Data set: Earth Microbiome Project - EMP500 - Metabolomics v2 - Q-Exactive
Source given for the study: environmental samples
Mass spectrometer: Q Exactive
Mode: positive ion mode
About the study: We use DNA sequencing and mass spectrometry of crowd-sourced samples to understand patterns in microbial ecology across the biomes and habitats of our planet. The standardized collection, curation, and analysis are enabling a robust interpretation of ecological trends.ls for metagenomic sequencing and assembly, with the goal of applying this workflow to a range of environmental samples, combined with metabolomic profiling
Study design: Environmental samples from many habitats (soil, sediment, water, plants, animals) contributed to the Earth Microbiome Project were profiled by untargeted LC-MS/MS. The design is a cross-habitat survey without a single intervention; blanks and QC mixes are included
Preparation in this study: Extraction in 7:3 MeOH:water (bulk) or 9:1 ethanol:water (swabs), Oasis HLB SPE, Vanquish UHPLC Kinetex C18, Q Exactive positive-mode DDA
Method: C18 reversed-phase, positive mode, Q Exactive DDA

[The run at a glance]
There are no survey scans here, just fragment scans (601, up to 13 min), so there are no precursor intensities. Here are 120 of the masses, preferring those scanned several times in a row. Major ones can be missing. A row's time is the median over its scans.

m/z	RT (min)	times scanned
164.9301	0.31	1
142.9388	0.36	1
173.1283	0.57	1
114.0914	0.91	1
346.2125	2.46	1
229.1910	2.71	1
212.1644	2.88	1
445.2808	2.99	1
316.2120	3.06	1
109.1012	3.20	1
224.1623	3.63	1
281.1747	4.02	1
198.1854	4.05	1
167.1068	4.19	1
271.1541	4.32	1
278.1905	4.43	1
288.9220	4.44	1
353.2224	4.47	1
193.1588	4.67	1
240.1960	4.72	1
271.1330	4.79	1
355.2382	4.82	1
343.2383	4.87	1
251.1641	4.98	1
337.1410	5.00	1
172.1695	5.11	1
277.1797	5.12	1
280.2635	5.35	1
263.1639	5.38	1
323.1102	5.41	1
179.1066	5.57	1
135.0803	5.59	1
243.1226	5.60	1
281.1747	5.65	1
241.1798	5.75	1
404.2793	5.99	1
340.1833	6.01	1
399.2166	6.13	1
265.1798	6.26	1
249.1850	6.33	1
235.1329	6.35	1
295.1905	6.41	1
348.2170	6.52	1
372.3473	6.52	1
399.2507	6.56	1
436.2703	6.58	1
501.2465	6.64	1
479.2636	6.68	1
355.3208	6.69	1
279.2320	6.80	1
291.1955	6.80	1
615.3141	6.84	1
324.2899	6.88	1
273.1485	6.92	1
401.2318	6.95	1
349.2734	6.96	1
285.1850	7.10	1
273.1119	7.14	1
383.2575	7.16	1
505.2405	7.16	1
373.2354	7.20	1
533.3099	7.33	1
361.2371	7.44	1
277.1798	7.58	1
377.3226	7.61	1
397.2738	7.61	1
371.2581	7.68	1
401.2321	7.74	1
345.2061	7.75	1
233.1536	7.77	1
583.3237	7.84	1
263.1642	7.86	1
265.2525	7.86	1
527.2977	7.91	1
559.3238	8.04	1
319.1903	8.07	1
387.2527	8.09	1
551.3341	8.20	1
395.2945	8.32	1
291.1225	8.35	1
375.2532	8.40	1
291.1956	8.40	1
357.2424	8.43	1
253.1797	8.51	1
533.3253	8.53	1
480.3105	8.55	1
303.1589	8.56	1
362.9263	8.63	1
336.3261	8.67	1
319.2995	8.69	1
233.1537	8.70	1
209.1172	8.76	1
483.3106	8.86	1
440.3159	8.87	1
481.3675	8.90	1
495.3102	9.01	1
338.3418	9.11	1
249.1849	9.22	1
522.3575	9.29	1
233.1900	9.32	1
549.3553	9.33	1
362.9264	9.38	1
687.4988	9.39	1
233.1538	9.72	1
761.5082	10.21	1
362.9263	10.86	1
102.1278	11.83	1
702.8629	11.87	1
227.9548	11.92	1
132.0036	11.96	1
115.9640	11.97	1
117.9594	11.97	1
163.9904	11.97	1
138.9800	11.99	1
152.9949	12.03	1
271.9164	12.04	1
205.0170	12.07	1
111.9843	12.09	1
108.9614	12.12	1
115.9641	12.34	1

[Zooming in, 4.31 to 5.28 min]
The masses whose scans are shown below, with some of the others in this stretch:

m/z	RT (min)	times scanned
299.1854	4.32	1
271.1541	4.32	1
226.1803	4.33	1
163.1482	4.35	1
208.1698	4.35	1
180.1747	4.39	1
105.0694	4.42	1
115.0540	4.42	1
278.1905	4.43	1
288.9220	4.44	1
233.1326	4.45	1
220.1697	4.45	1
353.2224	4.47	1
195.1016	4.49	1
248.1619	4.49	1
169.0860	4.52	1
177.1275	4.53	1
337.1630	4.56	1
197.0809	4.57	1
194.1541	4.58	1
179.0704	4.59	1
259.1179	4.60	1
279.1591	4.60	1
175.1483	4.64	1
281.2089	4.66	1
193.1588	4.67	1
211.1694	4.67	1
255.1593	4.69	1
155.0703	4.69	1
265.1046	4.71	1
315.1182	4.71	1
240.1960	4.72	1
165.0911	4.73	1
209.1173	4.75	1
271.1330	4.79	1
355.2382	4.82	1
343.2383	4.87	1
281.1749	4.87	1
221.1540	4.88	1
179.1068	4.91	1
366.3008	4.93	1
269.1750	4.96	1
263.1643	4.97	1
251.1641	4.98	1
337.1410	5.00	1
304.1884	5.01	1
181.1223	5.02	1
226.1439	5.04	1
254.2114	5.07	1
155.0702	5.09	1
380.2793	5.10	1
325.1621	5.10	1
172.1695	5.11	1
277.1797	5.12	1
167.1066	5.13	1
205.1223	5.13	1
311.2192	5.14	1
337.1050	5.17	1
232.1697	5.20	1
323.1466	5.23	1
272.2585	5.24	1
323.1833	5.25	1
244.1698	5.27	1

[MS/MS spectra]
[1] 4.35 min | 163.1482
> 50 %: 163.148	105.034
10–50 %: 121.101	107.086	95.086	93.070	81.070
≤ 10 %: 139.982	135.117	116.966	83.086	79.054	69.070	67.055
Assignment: The ion is C12H19+. Possibly formed in the source.
Peak formulas, by exact mass:
- m/z 163.148 C12H19+ (precursor)
- m/z 135.117 C10H15+
- m/z 121.101 C9H13+
- m/z 107.086 C8H11+
- m/z 95.086 C7H11+
- m/z 93.070 C7H9+
- m/z 81.070 C6H9+
- m/z 79.054 C6H7+

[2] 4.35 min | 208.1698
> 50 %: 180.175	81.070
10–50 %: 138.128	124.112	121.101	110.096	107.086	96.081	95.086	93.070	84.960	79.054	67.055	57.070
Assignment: The ion is C13H22NO+.
Peak formulas, by exact mass:
- m/z 180.175 C12H22N+
- m/z 138.128 C9H16N+
- m/z 124.112 C8H14N+
- m/z 121.101 C9H13+
- m/z 110.096 C7H12N+
- m/z 107.086 C8H11+
- m/z 96.081 C6H10N+
- m/z 95.086 C7H11+
- m/z 93.070 C7H9+
- m/z 81.070 C6H9+
- m/z 79.054 C6H7+
- m/z 67.055 C5H7+
- m/z 57.070 C4H9+

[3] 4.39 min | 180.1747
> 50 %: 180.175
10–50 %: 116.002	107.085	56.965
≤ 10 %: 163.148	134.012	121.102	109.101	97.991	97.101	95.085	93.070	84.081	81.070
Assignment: The ion is C12H22N+. This scan alone may not settle the call.

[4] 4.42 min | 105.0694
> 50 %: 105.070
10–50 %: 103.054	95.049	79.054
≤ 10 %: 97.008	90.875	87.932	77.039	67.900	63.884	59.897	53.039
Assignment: The ion is C8H9+.

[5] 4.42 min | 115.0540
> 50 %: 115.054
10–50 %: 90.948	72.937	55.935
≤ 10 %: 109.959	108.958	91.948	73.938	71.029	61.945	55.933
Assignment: Reads as inorganic or metal-containing ion. This scan alone may not settle the call.

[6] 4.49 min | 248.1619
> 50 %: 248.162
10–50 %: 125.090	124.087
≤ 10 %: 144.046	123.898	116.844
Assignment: The ion is C13H23NNaO2+. Another ion of the same compound would help confirm this.

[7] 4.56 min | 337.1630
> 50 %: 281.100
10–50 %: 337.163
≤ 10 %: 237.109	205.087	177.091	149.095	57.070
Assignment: Best ion formula, uncertain: C18H25O6+. This scan alone may not settle the call.

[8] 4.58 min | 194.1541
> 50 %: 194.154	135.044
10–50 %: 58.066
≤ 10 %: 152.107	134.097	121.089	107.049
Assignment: The ion is C12H20NO+.

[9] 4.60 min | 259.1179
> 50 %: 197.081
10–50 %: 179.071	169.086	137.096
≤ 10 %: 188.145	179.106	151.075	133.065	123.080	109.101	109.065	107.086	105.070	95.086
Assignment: Ion C12H19O6+; neutral C12H18O6, RDBE 4; structure open.
Peak formulas, by exact mass:
- m/z 197.081 C10H13O4+
- m/z 179.106 C11H15O2+
- m/z 179.071 C10H11O3+
- m/z 169.086 C9H13O3+
- m/z 151.075 C9H11O2+
- m/z 137.096 C9H13O+
- m/z 133.065 C9H9O+
- m/z 107.086 C8H11+
- m/z 95.086 C7H11+

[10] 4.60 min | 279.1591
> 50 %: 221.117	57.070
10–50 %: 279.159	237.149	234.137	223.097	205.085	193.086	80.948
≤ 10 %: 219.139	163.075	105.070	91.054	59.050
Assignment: C16H23O4+; most likely C16H22O4 as [M+H]+. No structure assigned.
Peak formulas, by exact mass:
- m/z 279.159 C16H23O4+ (precursor)
- m/z 237.149 C14H21O3+
- m/z 223.097 C12H15O4+
- m/z 221.117 C13H17O3+
- m/z 219.139 C14H19O2+
- m/z 205.085 C12H13O3+
- m/z 193.086 C11H13O3+
- m/z 163.075 C10H11O2+
- m/z 105.070 C8H9+
- m/z 91.054 C7H7+
- m/z 59.050 C3H7O+
- m/z 57.070 C4H9+

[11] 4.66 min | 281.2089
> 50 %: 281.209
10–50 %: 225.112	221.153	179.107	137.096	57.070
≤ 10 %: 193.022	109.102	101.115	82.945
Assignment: Fragments with one fitting formula: 57.070 C4H9+.

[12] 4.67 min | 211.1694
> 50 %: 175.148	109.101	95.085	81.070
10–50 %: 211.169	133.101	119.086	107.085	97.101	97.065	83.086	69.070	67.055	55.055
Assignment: Probably FA 13:1;O, C13H24O3, as [M+H-H2O]+.
Peak formulas, by exact mass:
- m/z 211.169 C13H23O2+ (precursor)
- m/z 175.148 C13H19+
- m/z 133.101 C10H13+
- m/z 109.101 C8H13+
- m/z 107.085 C8H11+
- m/z 97.101 C7H13+
- m/z 97.065 C6H9O+
- m/z 95.085 C7H11+
- m/z 83.086 C6H11+
- m/z 81.070 C6H9+
- m/z 69.070 C5H9+
- m/z 67.055 C5H7+
- m/z 55.055 C4H7+

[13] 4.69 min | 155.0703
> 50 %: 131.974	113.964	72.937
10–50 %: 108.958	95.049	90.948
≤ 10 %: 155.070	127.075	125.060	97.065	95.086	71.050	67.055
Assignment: The ion is C8H11O3+. Some main peaks are unassigned, so the spectrum may be mixed.

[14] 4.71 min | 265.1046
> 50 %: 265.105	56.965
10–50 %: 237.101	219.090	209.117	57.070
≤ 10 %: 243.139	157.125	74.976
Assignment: Best ion formula, uncertain: C12H18NaO5+. This scan alone may not settle the call.

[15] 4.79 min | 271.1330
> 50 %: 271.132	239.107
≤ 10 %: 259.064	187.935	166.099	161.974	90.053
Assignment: Best ion formula, uncertain: C17H19O3+.
Peak formulas, by exact mass:
- m/z 271.132 C17H19O3+ (precursor)
- m/z 239.107 C16H15O2+

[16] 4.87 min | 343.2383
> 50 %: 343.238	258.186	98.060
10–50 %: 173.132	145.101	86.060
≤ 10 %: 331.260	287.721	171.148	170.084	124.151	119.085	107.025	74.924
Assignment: Best ion formula, uncertain: C21H31N2O2+. This scan alone may not settle the call.
Peak formulas, by exact mass:
- m/z 343.238 C21H31N2O2+ (precursor)
- m/z 258.186 C17H24NO+
- m/z 173.132 C13H17+
- m/z 171.148 C9H19N2O+
- m/z 145.101 C11H13+
- m/z 119.085 C9H11+
- m/z 107.025 C5H3N2O+
- m/z 98.060 C5H8NO+
- m/z 86.060 C4H8NO+

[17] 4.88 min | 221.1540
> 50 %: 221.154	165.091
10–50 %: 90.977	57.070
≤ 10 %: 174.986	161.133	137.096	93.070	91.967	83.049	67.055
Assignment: C14H21O2+; most likely C14H20O2 as [M+H]+. No structure assigned.
Peak formulas, by exact mass:
- m/z 221.154 C14H21O2+ (precursor)
- m/z 165.091 C10H13O2+
- m/z 161.133 C12H17+
- m/z 137.096 C9H13O+
- m/z 93.070 C7H9+
- m/z 83.049 C5H7O+
- m/z 67.055 C5H7+
- m/z 57.070 C4H9+
Structure candidates for C14H20O2 [M+H]+, most likely first:
- 0.19 2,6-Di-tert-butyl-1,4-benzoquinone, CC(C)(C)C1=CC(=O)C=C(C(C)(C)C)C1=O
- 0.11 CC(C)(C)C1=CC(=O)C(C(C)(C)C)=CC1=O
- 0.70 none of these

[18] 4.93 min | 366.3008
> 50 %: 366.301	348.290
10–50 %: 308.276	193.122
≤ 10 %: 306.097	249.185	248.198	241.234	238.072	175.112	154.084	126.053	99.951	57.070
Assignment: The ion is C22H40NO3+.
Peak formulas, by exact mass:
- m/z 366.301 C22H40NO3+ (precursor)
- m/z 348.290 C22H38NO2+
- m/z 249.185 C16H25O2+
- m/z 193.122 C12H17O2+
- m/z 175.112 C12H15O+
- m/z 57.070 C4H9+
Structure candidates for C22H39NO3 [M+H]+, most likely first:
- 0.08 CC(C)CCC(C)CCCCCCCCC(O)=C1C(=O)C(C)N(C)C1=O
- 0.08 CC(C)CCC(C)CCCCCCCCCC(O)=C1C(=O)CN(C)C1=O
- 0.84 none of these

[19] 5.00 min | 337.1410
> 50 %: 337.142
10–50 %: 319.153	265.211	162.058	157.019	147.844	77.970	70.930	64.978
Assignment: Best ion formula, uncertain: C19H22NaO4+. Another ion of the same compound would help confirm this.

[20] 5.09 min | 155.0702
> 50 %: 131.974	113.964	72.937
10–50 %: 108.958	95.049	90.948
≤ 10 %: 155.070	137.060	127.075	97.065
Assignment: The ion is C8H11O3+. Some main peaks are unassigned, so the spectrum may be mixed.

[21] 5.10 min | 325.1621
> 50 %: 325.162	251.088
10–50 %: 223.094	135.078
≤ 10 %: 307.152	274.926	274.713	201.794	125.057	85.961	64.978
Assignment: The ion is C15H26NaO6+.
Peak formulas, by exact mass:
- m/z 325.162 C15H26NaO6+ (precursor)
- m/z 307.152 C15H24NaO5+
- m/z 251.088 C11H16NaO5+
- m/z 223.094 C10H16NaO4+
- m/z 135.078 C7H12NaO+
- m/z 125.057 C5H10NaO2+

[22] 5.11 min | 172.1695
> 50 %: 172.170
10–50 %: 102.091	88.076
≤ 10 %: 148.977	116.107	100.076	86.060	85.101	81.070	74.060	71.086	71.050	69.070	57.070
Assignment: Likely Decanamide, CCCCCCCCCC(N)=O (C10H21NO, [M+H]+). Likely class: Fatty Acyls.
Peak formulas, by exact mass:
- m/z 172.170 C10H22NO+ (precursor)
- m/z 116.107 C6H14NO+ (*CCCCCC(N)=O)
- m/z 102.091 C5H12NO+ (*CCCCC(N)=O)
- m/z 88.076 C4H10NO+ (*CCCC(N)=O)
- m/z 85.101 C6H13+ (*CCCCCC)
- m/z 74.060 C3H8NO+
- m/z 71.086 C5H11+ (*CCCCC)
- m/z 69.070 C5H9+
- m/z 57.070 C4H9+ (*CCCC)
Structure candidates for C10H21NO [M+H]+, most likely first:
- 0.74 Decanamide, CCCCCCCCCC(N)=O
- 0.26 none of these

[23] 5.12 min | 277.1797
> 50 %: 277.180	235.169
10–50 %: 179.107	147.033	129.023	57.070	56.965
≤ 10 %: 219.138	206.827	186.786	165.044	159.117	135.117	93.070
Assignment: C17H25O3+; most likely C17H24O3 as [M+H]+. No structure assigned.
Peak formulas, by exact mass:
- m/z 277.180 C17H25O3+ (precursor)
- m/z 235.169 C15H23O2+
- m/z 179.107 C11H15O2+
- m/z 57.070 C4H9+
Structure candidates for C17H24O3 [M+H]+, most likely first:
- 0.20 (2,6-ditert-butyl-4-formylphenyl) acetate, CC(=O)Oc1c(C(C)(C)C)cc(C=O)cc1C(C)(C)C
- 0.05 (2,4-ditert-butyl-6-formylphenyl) acetate, CC(=O)Oc1c(C=O)cc(C(C)(C)C)cc1C(C)(C)C
- 0.03 (3,6-ditert-butyl-2-formylphenyl) acetate, CC(=O)Oc1c(C(C)(C)C)ccc(C(C)(C)C)c1C=O
- 0.03 CC(=O)OC=C1C=C(C(C)(C)C)C(=O)C(C(C)(C)C)=C1
- 0.69 none of these

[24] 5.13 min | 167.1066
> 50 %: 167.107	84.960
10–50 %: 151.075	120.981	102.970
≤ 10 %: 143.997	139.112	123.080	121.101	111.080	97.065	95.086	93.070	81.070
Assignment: The ion is C10H15O2+.

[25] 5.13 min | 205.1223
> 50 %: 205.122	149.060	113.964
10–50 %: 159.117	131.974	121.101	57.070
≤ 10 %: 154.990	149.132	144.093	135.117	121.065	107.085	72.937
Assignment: C13H17O2+; most likely C13H16O2 as [M+H]+. No structure assigned.
Peak formulas, by exact mass:
- m/z 205.122 C13H17O2+ (precursor)
- m/z 159.117 C12H15+
- m/z 149.132 C11H17+
- m/z 149.060 C9H9O2+
- m/z 135.117 C10H15+
- m/z 121.101 C9H13+
- m/z 121.065 C8H9O+
- m/z 107.085 C8H11+
- m/z 57.070 C4H9+

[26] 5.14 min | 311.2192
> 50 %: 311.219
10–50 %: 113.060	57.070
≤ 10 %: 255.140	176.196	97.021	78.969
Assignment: Best ion formula, uncertain: C16H32NaO4+. Another ion of the same compound would help confirm this.
Peak formulas, by exact mass:
- m/z 311.219 C16H32NaO4+ (precursor)
- m/z 113.060 C6H9O2+
- m/z 57.070 C4H9+

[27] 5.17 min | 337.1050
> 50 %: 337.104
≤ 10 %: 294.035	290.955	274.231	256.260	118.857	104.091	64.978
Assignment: Best ion formula, uncertain: C15H22KO6+. This scan alone may not settle the call.

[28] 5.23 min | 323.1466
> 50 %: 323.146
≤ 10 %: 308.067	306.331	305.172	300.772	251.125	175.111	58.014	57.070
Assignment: Best ion formula, uncertain: C15H24NaO6+.
Peak formulas, by exact mass:
- m/z 323.146 C15H24NaO6+ (precursor)
- m/z 251.125 C12H20NaO4+
- m/z 175.111 C12H15O+
- m/z 57.070 C4H9+

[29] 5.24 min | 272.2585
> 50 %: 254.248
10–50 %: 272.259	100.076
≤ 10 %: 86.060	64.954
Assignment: C16H34NO2+; most likely C16H33NO2 as [M+H]+. No structure assigned.
Peak formulas, by exact mass:
- m/z 272.259 C16H34NO2+ (precursor)
- m/z 254.248 C16H32NO+
- m/z 100.076 C5H10NO+
- m/z 86.060 C4H8NO+
Structure candidates for C16H33NO2 [M+H]+, most likely first:
- 0.11 CCCCCCCCCCCCN1CCOC(O)C1 (in silico)
- 0.89 none of these

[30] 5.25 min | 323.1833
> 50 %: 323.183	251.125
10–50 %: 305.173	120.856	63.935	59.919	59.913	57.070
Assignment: Best ion formula, uncertain: C16H28NaO5+. This scan alone may not settle the call.
Peak formulas, by exact mass:
- m/z 323.183 C16H28NaO5+ (precursor)
- m/z 305.173 C16H26NaO4+
- m/z 251.125 C12H20NaO4+
- m/z 57.070 C4H9+

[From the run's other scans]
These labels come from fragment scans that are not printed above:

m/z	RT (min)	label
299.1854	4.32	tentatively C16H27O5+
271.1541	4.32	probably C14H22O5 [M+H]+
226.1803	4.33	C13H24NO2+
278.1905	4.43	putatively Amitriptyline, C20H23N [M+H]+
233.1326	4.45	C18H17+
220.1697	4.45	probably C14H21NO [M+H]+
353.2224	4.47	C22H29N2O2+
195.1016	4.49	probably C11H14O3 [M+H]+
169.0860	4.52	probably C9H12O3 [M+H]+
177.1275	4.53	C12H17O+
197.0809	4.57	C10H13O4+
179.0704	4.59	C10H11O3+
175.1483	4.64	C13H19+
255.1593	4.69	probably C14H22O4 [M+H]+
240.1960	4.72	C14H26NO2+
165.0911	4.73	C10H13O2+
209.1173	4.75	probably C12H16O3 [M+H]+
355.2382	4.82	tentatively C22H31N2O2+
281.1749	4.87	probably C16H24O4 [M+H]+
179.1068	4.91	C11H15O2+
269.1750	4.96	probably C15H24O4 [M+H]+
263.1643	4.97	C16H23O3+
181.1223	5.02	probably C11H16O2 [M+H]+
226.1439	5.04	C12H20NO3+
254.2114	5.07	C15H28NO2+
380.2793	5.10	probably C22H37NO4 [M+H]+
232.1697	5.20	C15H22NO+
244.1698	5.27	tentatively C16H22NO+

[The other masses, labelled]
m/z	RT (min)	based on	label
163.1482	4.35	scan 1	C12H19+
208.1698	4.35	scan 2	C13H22NO+
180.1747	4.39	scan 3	probably C12H22N+
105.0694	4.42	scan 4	probably C8H9+
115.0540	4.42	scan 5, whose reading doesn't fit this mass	unassigned
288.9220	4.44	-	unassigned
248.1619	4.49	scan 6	probably C13H23NNaO2+
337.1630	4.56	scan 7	tentatively C18H25O6+
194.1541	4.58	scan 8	probably C12H20NO+
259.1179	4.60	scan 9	C12H19O6+
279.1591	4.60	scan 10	probably C16H22O4 [M+H]+
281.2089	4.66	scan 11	unassigned
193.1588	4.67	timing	probably [M+H-2H2O]+ of the molecule that gives 211.1694 (likely FA 13:1;O)
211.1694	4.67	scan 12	likely FA 13:1;O, C13H24O3 [M+H-H2O]+
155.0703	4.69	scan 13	probably C8H11O3+ (the spectrum may be mixed)
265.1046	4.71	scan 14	tentatively C12H18NaO5+
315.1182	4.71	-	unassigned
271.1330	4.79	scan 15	tentatively C17H19O3+
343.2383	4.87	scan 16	tentatively C21H31N2O2+
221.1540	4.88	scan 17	probably C14H20O2 [M+H]+
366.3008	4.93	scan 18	C22H40NO3+
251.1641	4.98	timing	probably [M+H-H2O]+ of the molecule that gives 269.1750 (C15H24O4)
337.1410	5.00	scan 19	tentatively C19H22NaO4+
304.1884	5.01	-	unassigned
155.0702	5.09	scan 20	probably C8H11O3+ (the spectrum may be mixed)
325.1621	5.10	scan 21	C15H26NaO6+
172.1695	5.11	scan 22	likely Decanamide, C10H21NO [M+H]+
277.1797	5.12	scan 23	probably C17H24O3 [M+H]+
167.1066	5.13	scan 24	probably C10H15O2+
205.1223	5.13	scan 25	probably C13H16O2 [M+H]+
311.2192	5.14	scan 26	tentatively C16H32NaO4+
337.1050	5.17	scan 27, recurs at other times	tentatively C15H22KO6+ (perhaps background, or a peak's tail)
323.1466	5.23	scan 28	tentatively C15H24NaO6+
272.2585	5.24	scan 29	probably C16H33NO2 [M+H]+
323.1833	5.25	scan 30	tentatively C16H28NaO5+

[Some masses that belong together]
- At 4.67 min, 2 masses probably come from one molecule, likely FA 13:1;O (C13H24O3): 211.1694 [M+H-H2O]+ and 193.1588 [M+H-2H2O]+.
- At 4.96 min, 2 masses probably come from one molecule, C15H24O4: 269.1750 [M+H]+ and 251.1641 [M+H-H2O]+.